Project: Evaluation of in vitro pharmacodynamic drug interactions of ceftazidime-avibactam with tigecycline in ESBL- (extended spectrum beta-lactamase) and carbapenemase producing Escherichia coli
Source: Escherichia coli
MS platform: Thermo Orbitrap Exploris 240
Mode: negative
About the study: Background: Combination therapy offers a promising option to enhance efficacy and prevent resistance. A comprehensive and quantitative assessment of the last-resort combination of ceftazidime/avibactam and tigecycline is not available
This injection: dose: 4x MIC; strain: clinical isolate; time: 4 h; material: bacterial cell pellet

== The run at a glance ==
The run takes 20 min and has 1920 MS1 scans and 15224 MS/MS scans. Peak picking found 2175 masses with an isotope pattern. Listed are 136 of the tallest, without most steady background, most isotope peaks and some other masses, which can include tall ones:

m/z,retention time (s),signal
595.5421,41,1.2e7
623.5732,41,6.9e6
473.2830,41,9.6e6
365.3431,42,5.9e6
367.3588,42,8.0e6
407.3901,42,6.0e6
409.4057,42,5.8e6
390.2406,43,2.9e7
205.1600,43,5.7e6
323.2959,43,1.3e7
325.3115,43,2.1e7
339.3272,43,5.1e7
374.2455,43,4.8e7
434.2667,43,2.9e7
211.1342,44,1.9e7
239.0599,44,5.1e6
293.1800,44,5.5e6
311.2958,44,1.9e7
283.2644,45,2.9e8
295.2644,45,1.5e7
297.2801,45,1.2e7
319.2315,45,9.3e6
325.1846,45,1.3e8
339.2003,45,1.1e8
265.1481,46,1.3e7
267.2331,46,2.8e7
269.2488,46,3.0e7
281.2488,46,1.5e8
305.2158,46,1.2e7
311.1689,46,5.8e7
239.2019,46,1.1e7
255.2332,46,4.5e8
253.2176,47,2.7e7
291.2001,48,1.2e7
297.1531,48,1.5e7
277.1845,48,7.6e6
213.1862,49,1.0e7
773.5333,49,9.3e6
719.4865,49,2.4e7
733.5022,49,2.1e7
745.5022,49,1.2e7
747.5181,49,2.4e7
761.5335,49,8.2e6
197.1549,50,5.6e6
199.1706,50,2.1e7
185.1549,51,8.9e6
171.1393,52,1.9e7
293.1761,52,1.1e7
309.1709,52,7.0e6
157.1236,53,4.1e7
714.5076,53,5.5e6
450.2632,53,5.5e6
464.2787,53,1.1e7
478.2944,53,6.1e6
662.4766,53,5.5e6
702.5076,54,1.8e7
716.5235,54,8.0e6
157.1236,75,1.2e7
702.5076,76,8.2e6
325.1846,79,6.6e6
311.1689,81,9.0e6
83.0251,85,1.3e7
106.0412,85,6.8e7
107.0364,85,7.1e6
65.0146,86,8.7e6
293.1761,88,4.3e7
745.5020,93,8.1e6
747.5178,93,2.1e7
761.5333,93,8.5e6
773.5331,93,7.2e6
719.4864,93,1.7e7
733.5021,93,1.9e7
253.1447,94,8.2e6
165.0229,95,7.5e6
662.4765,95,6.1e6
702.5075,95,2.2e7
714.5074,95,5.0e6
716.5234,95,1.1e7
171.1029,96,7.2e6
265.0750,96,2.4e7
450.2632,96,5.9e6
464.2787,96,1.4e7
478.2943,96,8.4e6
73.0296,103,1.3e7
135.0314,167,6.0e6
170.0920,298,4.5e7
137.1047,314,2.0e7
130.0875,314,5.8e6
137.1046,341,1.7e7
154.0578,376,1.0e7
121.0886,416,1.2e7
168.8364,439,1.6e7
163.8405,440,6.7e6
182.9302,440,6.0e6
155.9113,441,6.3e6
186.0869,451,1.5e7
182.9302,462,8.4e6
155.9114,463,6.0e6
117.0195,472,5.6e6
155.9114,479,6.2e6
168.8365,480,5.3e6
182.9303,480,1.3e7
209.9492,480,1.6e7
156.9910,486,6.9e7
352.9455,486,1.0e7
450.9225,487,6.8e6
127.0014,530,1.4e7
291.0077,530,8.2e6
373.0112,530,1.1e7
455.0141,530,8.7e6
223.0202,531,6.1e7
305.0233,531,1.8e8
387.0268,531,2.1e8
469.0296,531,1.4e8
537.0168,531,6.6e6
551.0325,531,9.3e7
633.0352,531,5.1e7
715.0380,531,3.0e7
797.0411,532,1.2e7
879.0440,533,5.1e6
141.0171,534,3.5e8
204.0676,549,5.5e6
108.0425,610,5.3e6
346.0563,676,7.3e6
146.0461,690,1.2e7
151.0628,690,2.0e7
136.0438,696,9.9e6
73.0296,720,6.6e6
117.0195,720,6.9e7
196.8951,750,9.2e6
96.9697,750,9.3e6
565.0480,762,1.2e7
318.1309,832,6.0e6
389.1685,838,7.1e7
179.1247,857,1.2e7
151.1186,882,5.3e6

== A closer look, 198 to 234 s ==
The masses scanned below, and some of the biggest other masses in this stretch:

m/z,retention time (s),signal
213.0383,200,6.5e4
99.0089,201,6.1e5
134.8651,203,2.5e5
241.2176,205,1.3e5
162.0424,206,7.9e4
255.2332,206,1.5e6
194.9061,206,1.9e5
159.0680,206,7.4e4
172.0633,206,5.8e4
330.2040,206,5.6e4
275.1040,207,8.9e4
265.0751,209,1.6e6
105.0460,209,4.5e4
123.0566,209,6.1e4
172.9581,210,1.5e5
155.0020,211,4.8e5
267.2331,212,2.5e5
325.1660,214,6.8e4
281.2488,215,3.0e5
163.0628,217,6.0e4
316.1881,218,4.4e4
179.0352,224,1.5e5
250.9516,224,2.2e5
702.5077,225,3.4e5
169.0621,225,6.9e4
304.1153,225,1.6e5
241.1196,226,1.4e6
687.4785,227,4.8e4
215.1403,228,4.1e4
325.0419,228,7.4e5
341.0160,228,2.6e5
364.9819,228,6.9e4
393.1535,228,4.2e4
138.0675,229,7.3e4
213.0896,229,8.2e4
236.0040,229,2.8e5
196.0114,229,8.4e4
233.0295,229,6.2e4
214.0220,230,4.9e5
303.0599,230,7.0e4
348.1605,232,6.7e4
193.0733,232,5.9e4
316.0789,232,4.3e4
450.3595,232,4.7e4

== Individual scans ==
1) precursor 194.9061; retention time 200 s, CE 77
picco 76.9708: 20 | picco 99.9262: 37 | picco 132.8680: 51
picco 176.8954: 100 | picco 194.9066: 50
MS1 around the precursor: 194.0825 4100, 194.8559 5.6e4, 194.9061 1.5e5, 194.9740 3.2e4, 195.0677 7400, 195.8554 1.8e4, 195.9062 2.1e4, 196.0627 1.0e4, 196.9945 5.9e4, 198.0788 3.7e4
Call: Likely inorganic or metal-containing ion.

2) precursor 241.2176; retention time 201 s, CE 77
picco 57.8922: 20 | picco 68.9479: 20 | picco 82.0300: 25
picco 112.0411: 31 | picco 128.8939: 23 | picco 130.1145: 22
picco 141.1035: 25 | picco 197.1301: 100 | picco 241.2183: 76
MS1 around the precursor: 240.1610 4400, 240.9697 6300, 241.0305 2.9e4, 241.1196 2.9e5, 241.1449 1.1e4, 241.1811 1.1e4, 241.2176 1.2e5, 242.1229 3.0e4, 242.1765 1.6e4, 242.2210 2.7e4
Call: Best ion formula, uncertain: C15H29O2-. Much of the strong signal is not assigned to this ion. The spectrum may be mixed.

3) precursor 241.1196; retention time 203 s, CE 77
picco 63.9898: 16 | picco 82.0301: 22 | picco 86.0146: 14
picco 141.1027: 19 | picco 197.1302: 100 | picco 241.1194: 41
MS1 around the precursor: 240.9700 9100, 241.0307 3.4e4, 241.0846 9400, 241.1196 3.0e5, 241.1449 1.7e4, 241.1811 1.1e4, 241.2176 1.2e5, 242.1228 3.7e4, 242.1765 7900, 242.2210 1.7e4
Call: Mass differences fit CO2 to 197.1302. Assigned ions: 197.1302 C10H17N2O2-, 82.0301 C4H4NO-. C11H17N2O4-; most likely C11H18N2O4 as [M-H]-. No structure assigned. Likely class: Carboxylic acids and derivatives.

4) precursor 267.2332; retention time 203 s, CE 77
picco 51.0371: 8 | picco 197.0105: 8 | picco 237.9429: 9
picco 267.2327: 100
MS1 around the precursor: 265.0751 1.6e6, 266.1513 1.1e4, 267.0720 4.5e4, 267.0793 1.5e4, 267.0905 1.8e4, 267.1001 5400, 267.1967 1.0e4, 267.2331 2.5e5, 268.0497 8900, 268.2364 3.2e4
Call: Best ion formula, uncertain: C17H31O2-.

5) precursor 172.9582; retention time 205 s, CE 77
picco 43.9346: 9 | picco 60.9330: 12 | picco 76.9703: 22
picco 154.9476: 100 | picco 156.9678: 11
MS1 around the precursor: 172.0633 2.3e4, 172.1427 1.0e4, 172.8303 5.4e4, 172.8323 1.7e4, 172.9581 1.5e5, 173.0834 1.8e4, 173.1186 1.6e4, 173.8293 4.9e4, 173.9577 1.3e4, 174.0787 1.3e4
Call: Mass differences fit H2O to 154.9476. The ion is C2H5O5S2-. A better scan would help confirm this.

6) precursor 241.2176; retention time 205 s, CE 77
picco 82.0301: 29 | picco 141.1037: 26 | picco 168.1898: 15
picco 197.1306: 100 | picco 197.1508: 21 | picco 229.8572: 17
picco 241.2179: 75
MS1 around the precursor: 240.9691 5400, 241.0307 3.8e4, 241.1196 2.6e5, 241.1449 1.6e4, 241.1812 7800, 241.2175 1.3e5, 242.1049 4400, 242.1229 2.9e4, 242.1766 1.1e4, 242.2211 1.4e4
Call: Best ion formula, uncertain: C15H29O2-. Much of the strong signal is not assigned to this ion. The spectrum may be mixed.

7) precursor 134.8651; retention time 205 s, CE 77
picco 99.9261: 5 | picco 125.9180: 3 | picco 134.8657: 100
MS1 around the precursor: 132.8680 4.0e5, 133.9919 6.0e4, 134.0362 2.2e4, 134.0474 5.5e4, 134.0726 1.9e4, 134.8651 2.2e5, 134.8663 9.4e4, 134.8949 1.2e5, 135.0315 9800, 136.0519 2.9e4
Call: Likely inorganic or metal-containing ion. A better scan would help confirm this. The spectrum may be mixed.

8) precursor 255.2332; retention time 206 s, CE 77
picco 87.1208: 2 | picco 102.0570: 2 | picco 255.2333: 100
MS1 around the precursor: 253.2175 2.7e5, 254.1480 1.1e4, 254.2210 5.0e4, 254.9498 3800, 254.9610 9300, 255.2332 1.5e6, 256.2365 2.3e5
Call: The ion is C16H31O2-. A better scan would help confirm this.

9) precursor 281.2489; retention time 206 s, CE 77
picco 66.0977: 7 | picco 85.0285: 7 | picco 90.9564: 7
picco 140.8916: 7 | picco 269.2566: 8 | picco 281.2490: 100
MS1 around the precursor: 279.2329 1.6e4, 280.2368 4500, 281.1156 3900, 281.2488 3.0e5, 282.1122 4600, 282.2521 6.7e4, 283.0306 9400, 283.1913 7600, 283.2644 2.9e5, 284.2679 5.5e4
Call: C18H33O2-; most likely C18H34O2 as [M-H]-. No structure assigned.

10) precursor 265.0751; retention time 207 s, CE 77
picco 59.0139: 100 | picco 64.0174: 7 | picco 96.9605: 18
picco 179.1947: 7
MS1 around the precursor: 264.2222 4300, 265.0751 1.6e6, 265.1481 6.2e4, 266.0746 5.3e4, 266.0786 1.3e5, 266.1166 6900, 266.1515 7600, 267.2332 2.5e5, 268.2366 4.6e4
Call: Best ion formula, uncertain: C10H17O6S-.

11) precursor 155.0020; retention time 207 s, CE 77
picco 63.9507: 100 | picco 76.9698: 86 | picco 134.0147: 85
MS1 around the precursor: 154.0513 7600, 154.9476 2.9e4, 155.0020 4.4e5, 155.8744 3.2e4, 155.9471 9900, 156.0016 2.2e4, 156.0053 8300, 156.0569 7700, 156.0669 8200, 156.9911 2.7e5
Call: Best ion formula, uncertain: C3H7O5S-.

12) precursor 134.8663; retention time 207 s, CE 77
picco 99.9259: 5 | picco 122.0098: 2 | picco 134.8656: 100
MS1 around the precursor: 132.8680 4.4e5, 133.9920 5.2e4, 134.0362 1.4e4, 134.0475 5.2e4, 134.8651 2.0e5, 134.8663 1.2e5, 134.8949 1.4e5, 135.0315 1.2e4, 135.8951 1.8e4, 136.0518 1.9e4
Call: Likely inorganic or metal-containing ion. A better scan would help confirm this. The spectrum may be mixed.

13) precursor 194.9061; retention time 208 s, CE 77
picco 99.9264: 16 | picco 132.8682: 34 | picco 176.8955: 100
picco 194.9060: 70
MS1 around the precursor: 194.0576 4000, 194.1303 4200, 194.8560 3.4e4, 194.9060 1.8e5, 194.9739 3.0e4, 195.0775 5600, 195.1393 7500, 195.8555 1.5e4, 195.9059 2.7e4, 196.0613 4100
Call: Likely inorganic or metal-containing ion. A better scan would help confirm this.

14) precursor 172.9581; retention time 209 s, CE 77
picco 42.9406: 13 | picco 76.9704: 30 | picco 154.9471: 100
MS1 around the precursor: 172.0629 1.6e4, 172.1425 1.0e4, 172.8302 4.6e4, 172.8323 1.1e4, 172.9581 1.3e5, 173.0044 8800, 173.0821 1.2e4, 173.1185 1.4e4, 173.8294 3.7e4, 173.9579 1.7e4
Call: Mass differences fit H2O to 154.9471. The ion is C2H5O5S2-. A better scan would help confirm this.

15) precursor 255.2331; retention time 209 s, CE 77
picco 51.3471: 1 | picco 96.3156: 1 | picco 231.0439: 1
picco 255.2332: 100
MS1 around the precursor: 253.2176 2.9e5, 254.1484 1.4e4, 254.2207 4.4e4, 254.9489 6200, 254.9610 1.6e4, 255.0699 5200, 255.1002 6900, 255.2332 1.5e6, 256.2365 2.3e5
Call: The ion is C16H31O2-. A better scan would help confirm this.

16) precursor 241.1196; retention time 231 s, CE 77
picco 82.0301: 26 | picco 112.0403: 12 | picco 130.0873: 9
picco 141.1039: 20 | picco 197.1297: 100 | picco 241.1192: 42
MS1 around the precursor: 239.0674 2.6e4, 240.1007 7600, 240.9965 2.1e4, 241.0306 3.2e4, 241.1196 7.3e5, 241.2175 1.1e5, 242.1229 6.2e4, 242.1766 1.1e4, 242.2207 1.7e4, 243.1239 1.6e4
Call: Fragments: 197.1297 C10H17N2O2-, 141.1039 C7H13N2O-, 130.0873 C6H12NO2-, 112.0403 C5H6NO2-, 82.0301 C4H4NO-. C11H17N2O4-; most likely C11H18N2O4 as [M-H]-. No structure assigned. Likely class: Carboxylic acids and derivatives.
Chance of each structure for C11H18N2O4 [M-H]-:
- Pyroglutamylleucine, CC(C)CC(NC(=O)C1CCC(=O)N1)C(=O)O, p=0.41
- PyroglutamylIsoleucine, CCC(C)C(NC(=O)C1CCC(=O)N1)C(=O)O, p=0.28
- 2-[(5-oxopyrrolidine-2-carbonyl)amino]hexanoic acid, CCCCC(NC(=O)C1CCC(=O)N1)C(=O)O, p=0.05
- none of these, p=0.26

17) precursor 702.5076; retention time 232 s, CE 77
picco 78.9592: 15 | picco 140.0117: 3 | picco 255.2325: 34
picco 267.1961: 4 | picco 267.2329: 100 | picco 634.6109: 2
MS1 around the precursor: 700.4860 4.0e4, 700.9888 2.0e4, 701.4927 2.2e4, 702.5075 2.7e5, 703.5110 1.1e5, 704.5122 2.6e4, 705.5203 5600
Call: Peaks explained: 267.2329 C17H31O2-, 255.2325 C16H31O2-. Fragments are those of a phosphatidylethanolamine. Mass fits PE 16:0_17:1, C38H74NO8P, as [M-H]-.

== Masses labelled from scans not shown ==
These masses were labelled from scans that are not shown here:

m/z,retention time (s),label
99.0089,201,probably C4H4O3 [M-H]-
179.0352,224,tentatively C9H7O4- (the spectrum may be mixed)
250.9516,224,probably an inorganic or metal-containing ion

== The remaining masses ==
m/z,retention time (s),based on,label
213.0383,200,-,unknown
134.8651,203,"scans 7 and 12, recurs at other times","probably an inorganic or metal-containing ion (perhaps background, or a peak's tail)"
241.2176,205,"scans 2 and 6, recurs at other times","tentatively C15H29O2- (the spectrum may be mixed) (perhaps background, or a peak's tail)"
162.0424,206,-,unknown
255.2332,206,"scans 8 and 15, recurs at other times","probably C16H31O2- (perhaps background, or a peak's tail)"
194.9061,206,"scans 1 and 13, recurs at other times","probably an inorganic or metal-containing ion (perhaps background, or a peak's tail)"
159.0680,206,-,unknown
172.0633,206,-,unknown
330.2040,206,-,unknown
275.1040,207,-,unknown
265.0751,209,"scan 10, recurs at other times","tentatively C10H17O6S- (perhaps background, or a peak's tail)"
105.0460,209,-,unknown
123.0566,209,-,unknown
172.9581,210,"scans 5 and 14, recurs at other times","probably C2H5O5S2- (perhaps background, or a peak's tail)"
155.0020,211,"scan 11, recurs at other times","tentatively C3H7O5S- (perhaps background, or a peak's tail)"
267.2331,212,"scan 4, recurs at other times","tentatively C17H31O2- (perhaps background, or a peak's tail)"
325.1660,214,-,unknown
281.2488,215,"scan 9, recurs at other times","probably C18H34O2 [M-H]- (perhaps background, or a peak's tail)"
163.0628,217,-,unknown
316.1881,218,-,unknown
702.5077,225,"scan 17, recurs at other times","PE 16:0_17:1, C38H74NO8P [M-H]- (perhaps background, or a peak's tail)"
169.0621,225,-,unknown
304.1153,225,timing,probably [M+NO3]- of the molecule that gives 241.1196 (C11H18N2O4)
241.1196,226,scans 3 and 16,probably C11H18N2O4 [M-H]-
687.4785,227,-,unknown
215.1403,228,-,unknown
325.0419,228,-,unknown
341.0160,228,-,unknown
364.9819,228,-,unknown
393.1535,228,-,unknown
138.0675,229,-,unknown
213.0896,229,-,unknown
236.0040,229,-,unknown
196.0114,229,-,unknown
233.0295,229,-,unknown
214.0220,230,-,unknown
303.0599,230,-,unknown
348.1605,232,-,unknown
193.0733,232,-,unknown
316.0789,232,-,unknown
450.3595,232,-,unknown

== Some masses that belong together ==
- At 226 s, 2 masses probably come from one molecule, C11H18N2O4: 241.1196 [M-H]- and 304.1153 [M+NO3]-.